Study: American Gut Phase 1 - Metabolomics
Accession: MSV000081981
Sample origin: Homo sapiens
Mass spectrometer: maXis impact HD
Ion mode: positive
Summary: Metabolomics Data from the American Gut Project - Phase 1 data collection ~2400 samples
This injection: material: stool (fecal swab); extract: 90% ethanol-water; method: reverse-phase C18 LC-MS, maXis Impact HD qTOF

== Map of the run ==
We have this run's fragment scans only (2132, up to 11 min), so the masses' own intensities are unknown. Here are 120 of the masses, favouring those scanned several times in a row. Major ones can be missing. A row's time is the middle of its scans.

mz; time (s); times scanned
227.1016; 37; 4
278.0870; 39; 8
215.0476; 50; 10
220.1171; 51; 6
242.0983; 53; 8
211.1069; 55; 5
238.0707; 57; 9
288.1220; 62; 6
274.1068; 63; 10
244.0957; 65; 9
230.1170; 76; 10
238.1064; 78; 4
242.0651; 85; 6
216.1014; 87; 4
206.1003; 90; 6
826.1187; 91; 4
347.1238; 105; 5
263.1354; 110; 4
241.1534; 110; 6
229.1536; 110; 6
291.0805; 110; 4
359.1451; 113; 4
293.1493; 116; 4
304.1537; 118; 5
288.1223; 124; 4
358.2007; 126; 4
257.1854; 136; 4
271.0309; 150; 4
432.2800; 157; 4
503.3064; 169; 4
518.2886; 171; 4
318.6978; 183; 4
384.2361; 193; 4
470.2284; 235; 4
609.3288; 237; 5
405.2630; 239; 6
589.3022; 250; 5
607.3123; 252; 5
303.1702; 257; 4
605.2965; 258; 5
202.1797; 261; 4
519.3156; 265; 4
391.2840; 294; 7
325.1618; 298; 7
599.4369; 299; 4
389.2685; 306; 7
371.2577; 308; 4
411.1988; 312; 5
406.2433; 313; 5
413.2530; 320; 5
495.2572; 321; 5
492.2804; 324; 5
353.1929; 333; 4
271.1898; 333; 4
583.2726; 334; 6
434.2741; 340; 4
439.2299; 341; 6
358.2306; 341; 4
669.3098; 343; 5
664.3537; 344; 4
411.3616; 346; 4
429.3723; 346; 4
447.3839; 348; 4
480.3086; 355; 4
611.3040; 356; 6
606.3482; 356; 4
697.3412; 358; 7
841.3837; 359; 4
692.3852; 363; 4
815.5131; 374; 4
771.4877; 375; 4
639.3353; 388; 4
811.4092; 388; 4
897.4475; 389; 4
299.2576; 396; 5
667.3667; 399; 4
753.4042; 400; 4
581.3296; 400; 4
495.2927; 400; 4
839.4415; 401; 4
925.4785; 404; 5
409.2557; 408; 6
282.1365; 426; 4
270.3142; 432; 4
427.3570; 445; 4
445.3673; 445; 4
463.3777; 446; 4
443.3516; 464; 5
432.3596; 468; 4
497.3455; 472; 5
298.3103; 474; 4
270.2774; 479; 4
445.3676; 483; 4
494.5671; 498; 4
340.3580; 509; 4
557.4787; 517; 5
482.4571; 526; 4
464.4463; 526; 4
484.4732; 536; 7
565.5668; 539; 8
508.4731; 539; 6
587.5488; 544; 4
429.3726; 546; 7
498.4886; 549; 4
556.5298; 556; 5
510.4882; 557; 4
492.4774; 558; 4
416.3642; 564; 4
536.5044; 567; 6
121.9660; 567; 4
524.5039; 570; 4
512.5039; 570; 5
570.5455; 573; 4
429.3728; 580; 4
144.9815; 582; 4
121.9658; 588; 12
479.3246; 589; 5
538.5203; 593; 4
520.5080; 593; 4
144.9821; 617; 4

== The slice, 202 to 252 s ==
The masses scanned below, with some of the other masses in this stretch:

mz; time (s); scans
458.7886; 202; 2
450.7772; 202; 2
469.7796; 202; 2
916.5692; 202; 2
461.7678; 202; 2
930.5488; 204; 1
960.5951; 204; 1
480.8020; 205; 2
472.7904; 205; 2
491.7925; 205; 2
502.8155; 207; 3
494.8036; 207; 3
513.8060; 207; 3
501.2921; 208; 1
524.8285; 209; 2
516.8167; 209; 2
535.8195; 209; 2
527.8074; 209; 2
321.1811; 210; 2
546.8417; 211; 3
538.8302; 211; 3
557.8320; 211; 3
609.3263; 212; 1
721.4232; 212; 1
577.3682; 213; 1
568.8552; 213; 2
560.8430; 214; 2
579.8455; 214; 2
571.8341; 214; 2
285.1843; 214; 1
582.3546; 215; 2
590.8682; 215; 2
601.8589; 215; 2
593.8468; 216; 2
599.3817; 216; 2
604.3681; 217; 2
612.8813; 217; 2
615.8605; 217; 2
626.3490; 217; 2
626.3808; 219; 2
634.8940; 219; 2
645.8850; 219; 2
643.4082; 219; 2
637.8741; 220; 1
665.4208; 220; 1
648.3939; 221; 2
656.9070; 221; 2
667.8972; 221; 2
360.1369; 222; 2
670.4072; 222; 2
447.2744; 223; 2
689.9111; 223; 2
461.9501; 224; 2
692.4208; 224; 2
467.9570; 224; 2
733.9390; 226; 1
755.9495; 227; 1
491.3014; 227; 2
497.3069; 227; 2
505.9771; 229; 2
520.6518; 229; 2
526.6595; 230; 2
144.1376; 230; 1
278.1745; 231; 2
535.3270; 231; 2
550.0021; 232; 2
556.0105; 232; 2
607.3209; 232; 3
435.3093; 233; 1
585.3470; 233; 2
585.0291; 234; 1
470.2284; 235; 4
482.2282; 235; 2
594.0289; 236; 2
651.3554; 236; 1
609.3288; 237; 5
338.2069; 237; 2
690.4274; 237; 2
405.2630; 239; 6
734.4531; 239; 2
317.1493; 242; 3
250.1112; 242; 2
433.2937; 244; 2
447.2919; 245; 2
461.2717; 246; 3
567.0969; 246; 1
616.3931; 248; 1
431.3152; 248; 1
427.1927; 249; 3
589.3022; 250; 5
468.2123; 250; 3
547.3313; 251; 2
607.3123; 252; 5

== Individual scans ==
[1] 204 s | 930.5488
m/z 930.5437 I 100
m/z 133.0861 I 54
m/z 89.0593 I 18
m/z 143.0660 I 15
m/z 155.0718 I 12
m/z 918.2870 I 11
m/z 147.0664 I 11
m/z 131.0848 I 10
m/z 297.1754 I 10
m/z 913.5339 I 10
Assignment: Tentative composition C40H84NO22+. This ion alone may not settle the call.

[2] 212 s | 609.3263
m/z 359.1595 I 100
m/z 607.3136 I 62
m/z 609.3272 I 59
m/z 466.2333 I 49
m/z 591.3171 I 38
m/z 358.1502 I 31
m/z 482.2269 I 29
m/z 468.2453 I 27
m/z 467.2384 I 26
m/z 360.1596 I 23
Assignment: C33H45N4O7+; most likely C33H44N4O7 as [M+H]+. No structure assigned. Class: Tetrapyrroles and derivatives.
Peaks: 358.1502: C19H22N2O5+•; 359.1595: C19H23N2O5+; 360.1596: C23H22NO3+; 466.2333: C26H32N3O5+; 482.2269: C26H32N3O6+; 591.3171: C33H43N4O6+; 609.3272: C33H45N4O7+ precursor

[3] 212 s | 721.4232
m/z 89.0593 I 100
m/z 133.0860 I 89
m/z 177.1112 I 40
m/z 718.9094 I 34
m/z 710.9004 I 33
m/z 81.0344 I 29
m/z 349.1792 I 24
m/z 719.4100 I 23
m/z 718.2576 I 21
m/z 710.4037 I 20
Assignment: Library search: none. No confident formula. Small ions: 133.0860 C6H13O3+, 89.0593 C4H9O2+. Often a marker: 133.0860 (polyethylene glycol unit), 89.0593 (polyethylene glycol unit); isomers are possible.

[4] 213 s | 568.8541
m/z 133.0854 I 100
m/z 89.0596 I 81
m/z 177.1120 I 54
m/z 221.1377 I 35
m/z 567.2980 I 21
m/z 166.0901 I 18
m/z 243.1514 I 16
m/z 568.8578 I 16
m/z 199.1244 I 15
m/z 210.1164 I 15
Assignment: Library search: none. No confident formula. Small ions: 133.0854 C6H13O3+, 89.0596 C4H9O2+. Often a marker: 133.0854 (polyethylene glycol unit), 89.0596 (polyethylene glycol unit); isomers are possible.

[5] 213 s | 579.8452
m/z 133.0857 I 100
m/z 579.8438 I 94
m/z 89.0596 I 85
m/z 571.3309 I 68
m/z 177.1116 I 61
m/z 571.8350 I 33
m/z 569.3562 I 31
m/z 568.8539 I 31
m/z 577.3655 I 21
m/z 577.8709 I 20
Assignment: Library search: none. No confident formula. Small ions: 133.0857 C6H13O3+, 89.0596 C4H9O2+. Often a marker: 133.0857 (polyethylene glycol unit), 89.0596 (polyethylene glycol unit); isomers are possible.

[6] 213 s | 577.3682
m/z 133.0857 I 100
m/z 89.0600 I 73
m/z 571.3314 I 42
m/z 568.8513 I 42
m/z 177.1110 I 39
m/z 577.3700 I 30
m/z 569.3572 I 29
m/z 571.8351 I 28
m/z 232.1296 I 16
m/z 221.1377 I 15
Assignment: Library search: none. No confident formula. Small ions: 133.0857 C6H13O3+, 89.0600 C4H9O2+. Often a marker: 133.0857 (polyethylene glycol unit), 89.0600 (polyethylene glycol unit); isomers are possible.

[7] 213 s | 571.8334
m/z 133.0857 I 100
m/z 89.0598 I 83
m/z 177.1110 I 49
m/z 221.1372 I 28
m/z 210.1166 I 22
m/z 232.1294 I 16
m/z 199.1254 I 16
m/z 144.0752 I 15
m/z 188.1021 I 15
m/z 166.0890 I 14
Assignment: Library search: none. No confident formula. Small ions: 133.0857 C6H13O3+, 89.0598 C4H9O2+. Often a marker: 133.0857 (polyethylene glycol unit), 89.0598 (polyethylene glycol unit); isomers are possible.

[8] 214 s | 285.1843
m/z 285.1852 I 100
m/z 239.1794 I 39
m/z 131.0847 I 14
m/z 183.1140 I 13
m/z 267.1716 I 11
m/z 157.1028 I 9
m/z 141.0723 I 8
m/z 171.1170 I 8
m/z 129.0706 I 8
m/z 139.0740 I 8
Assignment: The ion is C19H25O2+.

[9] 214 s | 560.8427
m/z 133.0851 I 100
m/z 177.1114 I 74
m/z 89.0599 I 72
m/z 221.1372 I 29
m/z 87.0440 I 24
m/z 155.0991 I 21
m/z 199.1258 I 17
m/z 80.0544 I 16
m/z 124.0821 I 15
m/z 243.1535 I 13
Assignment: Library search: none. No confident formula. Small ions: 89.0599 C4H9O2+, 87.0440 C4H7O2+. Often a marker: 89.0599 (polyethylene glycol unit); isomers are possible.

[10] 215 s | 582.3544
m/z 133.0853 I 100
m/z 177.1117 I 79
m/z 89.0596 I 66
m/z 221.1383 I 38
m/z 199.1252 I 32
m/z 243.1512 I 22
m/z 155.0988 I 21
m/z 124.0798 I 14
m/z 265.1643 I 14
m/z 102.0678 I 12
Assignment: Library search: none. No confident formula. Small ions: 89.0596 C4H9O2+. Often a marker: 89.0596 (polyethylene glycol unit); isomers are possible.

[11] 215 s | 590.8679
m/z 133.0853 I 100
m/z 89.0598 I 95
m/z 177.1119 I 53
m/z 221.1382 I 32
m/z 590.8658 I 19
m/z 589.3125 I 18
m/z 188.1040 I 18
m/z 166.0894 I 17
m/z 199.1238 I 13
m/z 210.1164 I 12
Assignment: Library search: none. No confident formula. Small ions: 89.0598 C4H9O2+. Often a marker: 89.0598 (polyethylene glycol unit); isomers are possible.

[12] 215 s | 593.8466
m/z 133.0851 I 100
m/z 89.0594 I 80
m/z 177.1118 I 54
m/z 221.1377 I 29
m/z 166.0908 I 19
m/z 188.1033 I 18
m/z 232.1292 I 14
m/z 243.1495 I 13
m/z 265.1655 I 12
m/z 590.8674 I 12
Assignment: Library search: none. No confident formula. Small ions: 89.0594 C4H9O2+. Often a marker: 89.0594 (polyethylene glycol unit); isomers are possible.

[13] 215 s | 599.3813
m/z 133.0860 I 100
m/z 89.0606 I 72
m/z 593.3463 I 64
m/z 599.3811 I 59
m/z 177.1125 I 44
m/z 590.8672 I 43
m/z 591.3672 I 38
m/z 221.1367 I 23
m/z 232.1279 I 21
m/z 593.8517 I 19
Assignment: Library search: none. No confident formula. Small ions: 133.0860 C6H13O3+. Often a marker: 133.0860 (polyethylene glycol unit); isomers are possible.

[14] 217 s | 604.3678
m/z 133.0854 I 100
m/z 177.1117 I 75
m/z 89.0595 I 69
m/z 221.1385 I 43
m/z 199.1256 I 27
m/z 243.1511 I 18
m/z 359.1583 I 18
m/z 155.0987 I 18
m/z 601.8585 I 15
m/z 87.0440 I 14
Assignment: Tentative composition C30H54NO11+. A better scan would help confirm this.
Peaks: 87.0440: C4H7O2+; 89.0595: C4H9O2+; 133.0854: C6H13O3+; 177.1117: C8H17O4+; 221.1385: C10H21O5+; 359.1583: C16H25NO8+•

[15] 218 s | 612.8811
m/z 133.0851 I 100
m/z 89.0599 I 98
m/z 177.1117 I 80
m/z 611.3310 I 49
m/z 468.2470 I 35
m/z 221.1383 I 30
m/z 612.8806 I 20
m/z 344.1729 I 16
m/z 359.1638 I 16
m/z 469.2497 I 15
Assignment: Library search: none. No confident formula. Small ions: 89.0599 C4H9O2+. Often a marker: 89.0599 (polyethylene glycol unit); isomers are possible.

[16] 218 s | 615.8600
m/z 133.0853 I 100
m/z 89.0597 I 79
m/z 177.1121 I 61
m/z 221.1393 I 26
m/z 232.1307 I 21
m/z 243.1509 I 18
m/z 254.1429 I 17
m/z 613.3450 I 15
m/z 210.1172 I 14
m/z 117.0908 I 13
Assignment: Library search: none. No confident formula. Small ions: 117.0908 C6H13O2+, 89.0597 C4H9O2+. Often a marker: 89.0597 (polyethylene glycol unit); isomers are possible.

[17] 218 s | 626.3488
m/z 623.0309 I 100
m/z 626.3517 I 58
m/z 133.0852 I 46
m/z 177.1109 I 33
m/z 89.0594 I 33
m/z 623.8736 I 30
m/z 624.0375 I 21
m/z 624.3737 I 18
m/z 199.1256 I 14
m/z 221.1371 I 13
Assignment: Tentative composition C30H53NNaO11+. This ion alone may not settle the call. Much of the strong signal is not assigned to this ion.

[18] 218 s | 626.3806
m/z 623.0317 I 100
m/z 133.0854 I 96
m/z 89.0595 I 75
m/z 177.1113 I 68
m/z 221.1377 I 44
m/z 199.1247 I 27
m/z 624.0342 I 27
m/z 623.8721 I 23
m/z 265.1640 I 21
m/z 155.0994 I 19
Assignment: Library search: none. No confident formula. Small ions: 133.0854 C6H13O3+, 89.0595 C4H9O2+. Often a marker: 133.0854 (polyethylene glycol unit), 89.0595 (polyethylene glycol unit); isomers are possible.

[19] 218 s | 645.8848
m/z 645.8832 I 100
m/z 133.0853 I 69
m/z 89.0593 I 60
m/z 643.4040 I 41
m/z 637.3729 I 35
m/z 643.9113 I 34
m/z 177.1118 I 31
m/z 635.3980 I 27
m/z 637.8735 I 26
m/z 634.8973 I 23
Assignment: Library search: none. No confident formula. Small ions: 89.0593 C4H9O2+. Often a marker: 89.0593 (polyethylene glycol unit); isomers are possible.

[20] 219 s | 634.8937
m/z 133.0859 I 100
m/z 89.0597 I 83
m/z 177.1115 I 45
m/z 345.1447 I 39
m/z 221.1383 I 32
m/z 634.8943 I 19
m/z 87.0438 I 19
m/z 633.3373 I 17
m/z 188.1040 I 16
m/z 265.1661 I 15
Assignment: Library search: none. No confident formula. Small ions: 133.0859 C6H13O3+, 89.0597 C4H9O2+, 87.0438 C4H7O2+. Often a marker: 133.0859 (polyethylene glycol unit), 89.0597 (polyethylene glycol unit); isomers are possible.

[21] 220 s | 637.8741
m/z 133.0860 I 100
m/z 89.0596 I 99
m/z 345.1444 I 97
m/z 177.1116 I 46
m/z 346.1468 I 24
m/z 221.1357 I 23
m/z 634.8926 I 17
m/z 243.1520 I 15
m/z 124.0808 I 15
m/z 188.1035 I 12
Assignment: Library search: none. No confident formula. Small ions: 133.0860 C6H13O3+, 89.0596 C4H9O2+. Often a marker: 133.0860 (polyethylene glycol unit), 89.0596 (polyethylene glycol unit); isomers are possible.

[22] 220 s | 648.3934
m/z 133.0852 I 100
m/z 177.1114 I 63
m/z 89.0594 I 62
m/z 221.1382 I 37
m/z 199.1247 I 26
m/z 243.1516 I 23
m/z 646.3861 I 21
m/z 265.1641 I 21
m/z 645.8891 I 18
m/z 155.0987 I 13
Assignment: Tentative composition C32H58NO12+. A better scan would help confirm this.
Peaks: 89.0594: C4H9O2+; 133.0852: C6H13O3+; 177.1114: C8H17O4+; 221.1382: C10H21O5+; 265.1641: C12H25O6+

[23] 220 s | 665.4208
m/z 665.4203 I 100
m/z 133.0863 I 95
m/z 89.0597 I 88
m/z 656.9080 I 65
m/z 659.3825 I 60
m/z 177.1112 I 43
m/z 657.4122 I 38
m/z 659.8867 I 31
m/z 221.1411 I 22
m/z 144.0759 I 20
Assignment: Tentative composition C32H66KO11+. A better scan would help confirm this.

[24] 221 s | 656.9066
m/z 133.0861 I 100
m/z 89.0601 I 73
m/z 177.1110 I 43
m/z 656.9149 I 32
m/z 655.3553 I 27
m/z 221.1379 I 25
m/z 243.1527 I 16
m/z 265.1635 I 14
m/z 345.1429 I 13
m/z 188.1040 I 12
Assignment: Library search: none. No confident formula. Small ions: 133.0861 C6H13O3+, 89.0601 C4H9O2+. Often a marker: 133.0861 (polyethylene glycol unit), 89.0601 (polyethylene glycol unit); isomers are possible.

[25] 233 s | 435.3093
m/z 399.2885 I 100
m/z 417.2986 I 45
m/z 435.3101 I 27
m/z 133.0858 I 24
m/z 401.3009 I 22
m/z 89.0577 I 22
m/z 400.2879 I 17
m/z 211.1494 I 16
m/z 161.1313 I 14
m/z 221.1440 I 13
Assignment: The ion is C26H43O5+.
Peaks: 161.1313: C12H17+; 399.2885: C26H39O3+; 417.2986: C26H41O4+; 435.3101: C26H43O5+ precursor

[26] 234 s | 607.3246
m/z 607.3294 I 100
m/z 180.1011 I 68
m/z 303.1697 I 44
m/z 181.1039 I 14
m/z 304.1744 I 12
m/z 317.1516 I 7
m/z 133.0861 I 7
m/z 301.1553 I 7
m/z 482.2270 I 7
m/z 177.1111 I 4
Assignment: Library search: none. No confident formula. Small ions: 133.0861 C6H13O3+.

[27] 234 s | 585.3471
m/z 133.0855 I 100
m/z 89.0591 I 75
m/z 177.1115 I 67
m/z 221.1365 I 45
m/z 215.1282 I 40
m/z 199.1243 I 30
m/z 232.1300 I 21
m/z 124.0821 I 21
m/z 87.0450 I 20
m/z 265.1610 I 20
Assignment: Tentative composition C27H53O13+. A better scan would help confirm this.

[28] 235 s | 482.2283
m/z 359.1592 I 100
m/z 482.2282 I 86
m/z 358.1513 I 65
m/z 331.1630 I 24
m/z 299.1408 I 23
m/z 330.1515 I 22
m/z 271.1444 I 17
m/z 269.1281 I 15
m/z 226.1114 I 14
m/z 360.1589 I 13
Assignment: C26H32N3O6+; most likely C26H31N3O6 as [M+H]+. No structure assigned. A better scan would help confirm this.
Peaks: 269.1281: C16H17N2O2+; 271.1444: C16H19N2O2+; 299.1408: C20H17N3+•; 358.1513: C19H22N2O5+•; 359.1592: C19H23N2O5+; 360.1589: C23H22NO3+; 482.2282: C26H32N3O6+ precursor

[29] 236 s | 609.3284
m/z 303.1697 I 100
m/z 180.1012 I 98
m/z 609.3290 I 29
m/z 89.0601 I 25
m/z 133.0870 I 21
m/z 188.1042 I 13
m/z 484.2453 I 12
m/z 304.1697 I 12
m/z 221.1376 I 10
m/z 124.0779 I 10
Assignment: C33H45N4O7+; most likely C33H44N4O7 as [M+H]+. No structure assigned. Class: Tetrapyrroles and derivatives.
Peaks: 180.1012: C10H14NO2+; 303.1697: C17H23N2O3+; 304.1697: C21H22NO+; 609.3290: C33H45N4O7+ precursor

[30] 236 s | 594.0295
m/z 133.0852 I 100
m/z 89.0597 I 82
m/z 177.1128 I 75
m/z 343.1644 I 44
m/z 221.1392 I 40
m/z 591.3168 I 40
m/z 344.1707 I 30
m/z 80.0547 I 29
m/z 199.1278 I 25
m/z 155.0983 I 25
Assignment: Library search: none. No confident formula. Small ions: 89.0597 C4H9O2+. Often a marker: 89.0597 (polyethylene glycol unit); isomers are possible.

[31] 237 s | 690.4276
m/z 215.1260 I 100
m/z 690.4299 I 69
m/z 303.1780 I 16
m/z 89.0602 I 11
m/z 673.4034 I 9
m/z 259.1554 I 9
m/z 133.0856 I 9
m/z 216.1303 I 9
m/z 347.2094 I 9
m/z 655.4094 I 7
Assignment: Tentative composition C31H64NO15+. This ion alone may not settle the call.

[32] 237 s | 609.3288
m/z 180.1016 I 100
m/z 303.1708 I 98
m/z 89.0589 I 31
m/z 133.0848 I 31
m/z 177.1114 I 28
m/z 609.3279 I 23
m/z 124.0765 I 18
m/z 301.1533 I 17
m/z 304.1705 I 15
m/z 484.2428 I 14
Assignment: C33H45N4O7+; most likely C33H44N4O7 as [M+H]+. No structure assigned. Class: Tetrapyrroles and derivatives.
Peaks: 180.1016: C10H14NO2+; 301.1533: C17H21N2O3+; 303.1708: C17H23N2O3+; 484.2428: C26H34N3O6+; 609.3279: C33H45N4O7+ precursor

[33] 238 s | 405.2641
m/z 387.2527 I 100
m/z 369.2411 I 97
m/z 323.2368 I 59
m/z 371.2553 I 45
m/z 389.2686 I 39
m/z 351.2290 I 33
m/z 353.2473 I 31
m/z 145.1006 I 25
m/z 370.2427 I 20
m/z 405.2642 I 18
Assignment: Tentative: 3a-7,12-diketo-cholanic-acid (C24H36O5, [M+H]+), CC(CCC(=O)O)C1CCC2C3C(=O)CC4CC(O)CCC4(C)C3CC(=O)C12C, or a close isomer.
Peaks: 323.2368: C23H31O+; 369.2411: C24H33O3+; 387.2527: C24H35O4+; 405.2642: C24H37O5+ precursor

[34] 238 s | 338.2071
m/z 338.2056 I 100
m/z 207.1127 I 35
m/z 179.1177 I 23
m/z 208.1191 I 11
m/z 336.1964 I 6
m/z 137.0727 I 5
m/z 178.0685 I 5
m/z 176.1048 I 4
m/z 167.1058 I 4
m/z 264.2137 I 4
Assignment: Tentative composition C17H28N3O4+. A better scan would help confirm this.
Peaks: 167.1058: C10H15O2+; 179.1177: C10H15N2O+; 207.1127: C11H15N2O2+; 338.2056: C17H28N3O4+ precursor

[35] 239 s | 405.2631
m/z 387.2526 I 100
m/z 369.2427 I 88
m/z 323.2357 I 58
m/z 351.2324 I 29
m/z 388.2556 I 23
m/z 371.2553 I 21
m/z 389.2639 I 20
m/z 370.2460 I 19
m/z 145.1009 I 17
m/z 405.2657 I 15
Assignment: [M+H]+ of C24H36O5. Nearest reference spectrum 3a-7,12-diketo-cholanic-acid, CC(CCC(=O)O)C1CCC2C3C(=O)CC4CC(O)CCC4(C)C3CC(=O)C12C; the fit is partial, so an isomer is as likely. Class: Lipids and lipid-like molecules > Steroids and steroid derivatives.
Peaks: 323.2357: C23H31O+; 351.2324: C24H31O2+; 369.2427: C24H33O3+; 387.2526: C24H35O4+; 405.2657: C24H37O5+ precursor

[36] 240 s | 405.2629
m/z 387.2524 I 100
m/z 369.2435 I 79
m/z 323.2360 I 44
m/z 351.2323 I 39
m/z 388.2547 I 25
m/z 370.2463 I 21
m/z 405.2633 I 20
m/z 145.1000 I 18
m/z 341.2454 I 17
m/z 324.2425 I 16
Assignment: C24H37O5+; most likely C24H36O5 as [M+H]+. No structure assigned. Class: Steroids and steroid derivatives.
Peaks: 145.1000: C11H13+; 323.2360: C23H31O+; 341.2454: C23H33O2+; 351.2323: C24H31O2+; 387.2524: C24H35O4+; 405.2633: C24H37O5+ precursor
Structure candidates for C24H36O5 [M+H]+, most likely first: 7beta-hydroxy-3,12-dioxo-5beta-cholan-24-oate, CC(CCC(=O)O)C1CCC2C3C(O)CC4CC(=O)CCC4(C)C3CC(=O)C12C, p=0.19; 3alpha-Hydroxy-1,7-dioxo-5beta-cholan-24-oic Acid, CC(CCC(=O)O)C1CCC2C3C(=O)CC4CC(O)CC(=O)C4(C)C3CCC12C, p=0.05; 6,7-diketolithocholic acid, CC(CCC(=O)O)C1CCC2C3C(=O)C(=O)C4CC(O)CCC4(C)C3CCC12C, p=0.05; 2beta,3beta-Dihydroxy-6-oxo-5alpha-chol-7-en-24-oic acid, CC(CCC(=O)O)C1CCC2C3=CC(=O)C4CC(O)C(O)CC4(C)C3CCC21C, p=0.03; not listed, p=0.68

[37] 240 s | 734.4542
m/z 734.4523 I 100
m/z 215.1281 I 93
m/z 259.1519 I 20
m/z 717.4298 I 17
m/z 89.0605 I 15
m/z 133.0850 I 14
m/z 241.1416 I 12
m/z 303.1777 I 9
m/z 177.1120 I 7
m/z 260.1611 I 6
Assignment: C33H68NO16+; most likely C33H64O16 as [M+NH4]+. No structure assigned. A better scan would help confirm this.
Peaks: 89.0605: C4H9O2+; 133.0850: C6H13O3+; 177.1120: C8H17O4+; 215.1281: C11H19O4+; 734.4523: C33H68NO16+ precursor

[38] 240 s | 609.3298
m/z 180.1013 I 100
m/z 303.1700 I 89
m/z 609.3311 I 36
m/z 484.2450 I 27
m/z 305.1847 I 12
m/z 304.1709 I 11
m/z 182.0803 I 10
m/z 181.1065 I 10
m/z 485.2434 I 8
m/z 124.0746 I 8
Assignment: C33H45N4O7+; most likely C33H44N4O7 as [M+H]+. No structure assigned.
Peaks: 124.0746: C7H10NO+; 180.1013: C10H14NO2+; 182.0803: C9H12NO3+; 303.1700: C17H23N2O3+; 305.1847: C17H25N2O3+; 485.2434: C30H33N2O4+; 609.3311: C33H45N4O7+ precursor

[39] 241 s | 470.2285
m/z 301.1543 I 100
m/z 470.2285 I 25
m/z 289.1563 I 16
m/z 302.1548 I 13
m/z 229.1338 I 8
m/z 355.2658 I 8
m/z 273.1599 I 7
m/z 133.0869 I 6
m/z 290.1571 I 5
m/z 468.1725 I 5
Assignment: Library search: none. Candidate ion formulas, none certain: C20H37N3NaO6S+, score 0.09.

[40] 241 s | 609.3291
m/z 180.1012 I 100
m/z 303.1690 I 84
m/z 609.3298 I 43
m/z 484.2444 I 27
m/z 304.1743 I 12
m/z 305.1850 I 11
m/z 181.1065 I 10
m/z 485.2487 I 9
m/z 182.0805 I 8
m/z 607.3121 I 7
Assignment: C33H45N4O7+; most likely C33H44N4O7 as [M+H]+. No structure assigned.
Peaks: 180.1012: C10H14NO2+; 182.0805: C9H12NO3+; 303.1690: C17H23N2O3+; 305.1850: C17H25N2O3+; 484.2444: C26H34N3O6+; 609.3298: C33H45N4O7+ precursor

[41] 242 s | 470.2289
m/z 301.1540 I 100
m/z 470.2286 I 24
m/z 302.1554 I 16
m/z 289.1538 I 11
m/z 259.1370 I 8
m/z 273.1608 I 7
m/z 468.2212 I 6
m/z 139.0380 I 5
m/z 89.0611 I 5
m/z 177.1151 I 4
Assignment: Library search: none. Candidate ion formulas, none certain: C20H37N3NaO6S+, score 0.09.

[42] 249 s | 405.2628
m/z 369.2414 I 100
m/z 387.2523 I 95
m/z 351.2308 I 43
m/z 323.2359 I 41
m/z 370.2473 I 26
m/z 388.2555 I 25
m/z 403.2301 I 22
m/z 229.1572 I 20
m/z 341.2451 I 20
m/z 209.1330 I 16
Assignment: [M+H]+ of C24H36O5. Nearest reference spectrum 3a-7,12-diketo-cholanic-acid, CC(CCC(=O)O)C1CCC2C3C(=O)CC4CC(O)CCC4(C)C3CC(=O)C12C; the fit is partial, so an isomer is as likely. Ambiguous: CC(CCC(=O)O)C1CCC2C3C(=O)C(=O)C4CC(O)CCC4(C)C3CCC12C fits too.
Peaks: 323.2359: C23H31O+; 351.2308: C24H31O2+; 369.2414: C24H33O3+; 387.2523: C24H35O4+

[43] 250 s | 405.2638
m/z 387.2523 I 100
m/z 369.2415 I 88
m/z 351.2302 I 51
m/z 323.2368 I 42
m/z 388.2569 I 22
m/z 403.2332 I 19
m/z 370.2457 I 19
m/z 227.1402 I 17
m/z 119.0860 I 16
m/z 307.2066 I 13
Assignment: Tentative: 3a-7,12-diketo-cholanic-acid (C24H36O5, [M+H]+), CC(CCC(=O)O)C1CCC2C3C(=O)CC4CC(O)CCC4(C)C3CC(=O)C12C, or a close isomer. The isomer CC(CCC(=O)O)C1CCC2C3C(=O)C(=O)C4CC(O)CCC4(C)C3CCC12C fits about as well. (Steroids and steroid derivatives).
Peaks: 323.2368: C23H31O+; 351.2302: C24H31O2+; 369.2415: C24H33O3+; 387.2523: C24H35O4+

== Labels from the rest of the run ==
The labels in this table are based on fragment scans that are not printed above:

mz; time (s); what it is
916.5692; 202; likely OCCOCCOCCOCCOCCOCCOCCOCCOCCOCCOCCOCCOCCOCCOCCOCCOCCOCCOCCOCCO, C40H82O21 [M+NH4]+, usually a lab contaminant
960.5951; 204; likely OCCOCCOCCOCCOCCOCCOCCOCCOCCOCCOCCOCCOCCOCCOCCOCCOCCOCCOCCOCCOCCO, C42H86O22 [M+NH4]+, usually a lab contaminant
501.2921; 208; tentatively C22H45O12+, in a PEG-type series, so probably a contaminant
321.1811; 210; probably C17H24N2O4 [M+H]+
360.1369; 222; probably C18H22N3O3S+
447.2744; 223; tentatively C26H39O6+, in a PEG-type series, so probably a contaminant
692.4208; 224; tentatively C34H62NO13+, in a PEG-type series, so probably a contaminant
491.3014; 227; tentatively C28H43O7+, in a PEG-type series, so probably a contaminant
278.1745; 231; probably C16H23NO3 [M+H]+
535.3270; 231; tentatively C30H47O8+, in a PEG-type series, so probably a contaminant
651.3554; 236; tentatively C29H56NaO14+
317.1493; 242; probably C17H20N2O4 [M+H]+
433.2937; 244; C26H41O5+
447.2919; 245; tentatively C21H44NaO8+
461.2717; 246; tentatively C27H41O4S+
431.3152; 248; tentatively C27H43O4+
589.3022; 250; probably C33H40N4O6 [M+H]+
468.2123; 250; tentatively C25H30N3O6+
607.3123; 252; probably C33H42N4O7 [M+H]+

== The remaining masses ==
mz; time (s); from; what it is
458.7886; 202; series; likely a PEG-type polymer or detergent, one of a series 44.026 Da apart in neutral mass
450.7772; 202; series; likely a PEG-type polymer or detergent, one of a series 44.026 Da apart in neutral mass
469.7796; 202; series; likely a PEG-type polymer or detergent, one of a series 44.026 Da apart in neutral mass
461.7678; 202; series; likely a PEG-type polymer or detergent, one of a series 44.026 Da apart in neutral mass
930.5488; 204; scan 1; tentatively C40H84NO22+
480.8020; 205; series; likely a PEG-type polymer or detergent, one of a series 44.026 Da apart in neutral mass
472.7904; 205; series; likely a PEG-type polymer or detergent, one of a series 44.026 Da apart in neutral mass
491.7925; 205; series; likely a PEG-type polymer or detergent, one of a series 44.026 Da apart in neutral mass
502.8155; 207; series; likely a PEG-type polymer or detergent, one of a series 44.026 Da apart in neutral mass
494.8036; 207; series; likely a PEG-type polymer or detergent, one of a series 44.026 Da apart in neutral mass
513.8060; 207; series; likely a PEG-type polymer or detergent, one of a series 44.026 Da apart in neutral mass
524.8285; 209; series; likely a PEG-type polymer or detergent, one of a series 44.026 Da apart in neutral mass
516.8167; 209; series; likely a PEG-type polymer or detergent, one of a series 44.026 Da apart in neutral mass
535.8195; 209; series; likely a PEG-type polymer or detergent, one of a series 44.026 Da apart in neutral mass
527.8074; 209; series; likely a PEG-type polymer or detergent, one of a series 44.026 Da apart in neutral mass
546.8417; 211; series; likely a PEG-type polymer or detergent, one of a series 44.026 Da apart in neutral mass
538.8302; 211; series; likely a PEG-type polymer or detergent, one of a series 44.026 Da apart in neutral mass
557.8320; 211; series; likely a PEG-type polymer or detergent, one of a series 44.026 Da apart in neutral mass
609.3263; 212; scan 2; probably C33H44N4O7 [M+H]+
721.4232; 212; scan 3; unknown
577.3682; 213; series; likely a PEG-type polymer or detergent, one of a series 44.026 Da apart in neutral mass
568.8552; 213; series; likely a PEG-type polymer or detergent, one of a series 44.026 Da apart in neutral mass
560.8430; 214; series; likely a PEG-type polymer or detergent, one of a series 44.026 Da apart in neutral mass
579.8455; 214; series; likely a PEG-type polymer or detergent, one of a series 44.026 Da apart in neutral mass
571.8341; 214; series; likely a PEG-type polymer or detergent, one of a series 44.026 Da apart in neutral mass
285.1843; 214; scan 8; probably C19H25O2+
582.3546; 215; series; likely a PEG-type polymer or detergent, one of a series 44.026 Da apart in neutral mass
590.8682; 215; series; likely a PEG-type polymer or detergent, one of a series 44.026 Da apart in neutral mass
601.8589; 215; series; likely a PEG-type polymer or detergent, one of a series 44.026 Da apart in neutral mass
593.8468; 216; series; likely a PEG-type polymer or detergent, one of a series 44.026 Da apart in neutral mass
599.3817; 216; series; likely a PEG-type polymer or detergent, one of a series 44.026 Da apart in neutral mass
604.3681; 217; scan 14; tentatively C30H54NO11+, in a PEG-type series, so probably a contaminant
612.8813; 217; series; likely a PEG-type polymer or detergent, one of a series 44.026 Da apart in neutral mass
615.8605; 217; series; likely a PEG-type polymer or detergent, one of a series 44.026 Da apart in neutral mass
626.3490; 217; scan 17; tentatively C30H53NNaO11+ (the spectrum may be mixed)
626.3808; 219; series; likely a PEG-type polymer or detergent, one of a series 44.026 Da apart in neutral mass
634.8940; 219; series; likely a PEG-type polymer or detergent, one of a series 44.026 Da apart in neutral mass
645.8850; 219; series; likely a PEG-type polymer or detergent, one of a series 44.026 Da apart in neutral mass
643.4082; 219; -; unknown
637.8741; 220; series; likely a PEG-type polymer or detergent, one of a series 44.026 Da apart in neutral mass
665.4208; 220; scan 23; tentatively C32H66KO11+
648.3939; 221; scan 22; tentatively C32H58NO12+, in a PEG-type series, so probably a contaminant
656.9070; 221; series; likely a PEG-type polymer or detergent, one of a series 44.026 Da apart in neutral mass
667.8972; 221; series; likely a PEG-type polymer or detergent, one of a series 44.026 Da apart in neutral mass
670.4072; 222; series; likely a PEG-type polymer or detergent, one of a series 44.026 Da apart in neutral mass
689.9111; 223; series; likely a PEG-type polymer or detergent, one of a series 44.026 Da apart in neutral mass
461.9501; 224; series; likely a PEG-type polymer or detergent, one of a series 44.026 Da apart in neutral mass
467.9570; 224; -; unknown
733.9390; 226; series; likely a PEG-type polymer or detergent, one of a series 44.026 Da apart in neutral mass
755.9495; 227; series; likely a PEG-type polymer or detergent, one of a series 44.026 Da apart in neutral mass
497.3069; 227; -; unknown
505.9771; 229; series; likely a PEG-type polymer or detergent, one of a series 44.026 Da apart in neutral mass
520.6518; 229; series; likely a PEG-type polymer or detergent, one of a series 44.026 Da apart in neutral mass
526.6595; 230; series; likely a PEG-type polymer or detergent, one of a series 44.026 Da apart in neutral mass
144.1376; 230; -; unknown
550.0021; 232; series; likely a PEG-type polymer or detergent, one of a series 44.026 Da apart in neutral mass
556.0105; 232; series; likely a PEG-type polymer or detergent, one of a series 44.026 Da apart in neutral mass
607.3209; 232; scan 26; unknown
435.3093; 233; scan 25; C26H43O5+
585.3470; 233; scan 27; tentatively C27H53O13+
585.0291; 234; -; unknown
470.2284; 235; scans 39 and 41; unknown
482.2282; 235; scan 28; probably C26H31N3O6 [M+H]+
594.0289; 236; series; likely a PEG-type polymer or detergent, one of a series 44.026 Da apart in neutral mass
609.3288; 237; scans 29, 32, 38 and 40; probably C33H44N4O7 [M+H]+
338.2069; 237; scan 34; tentatively C17H28N3O4+
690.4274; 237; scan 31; tentatively C31H64NO15+, in a PEG-type series, so probably a contaminant
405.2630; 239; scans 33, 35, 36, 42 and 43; tentatively 3a-7,12-diketo-cholanic-acid or an isomer, C24H36O5 [M+H]+
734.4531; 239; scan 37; probably C33H64O16 [M+NH4]+, in a PEG-type series, so probably a contaminant
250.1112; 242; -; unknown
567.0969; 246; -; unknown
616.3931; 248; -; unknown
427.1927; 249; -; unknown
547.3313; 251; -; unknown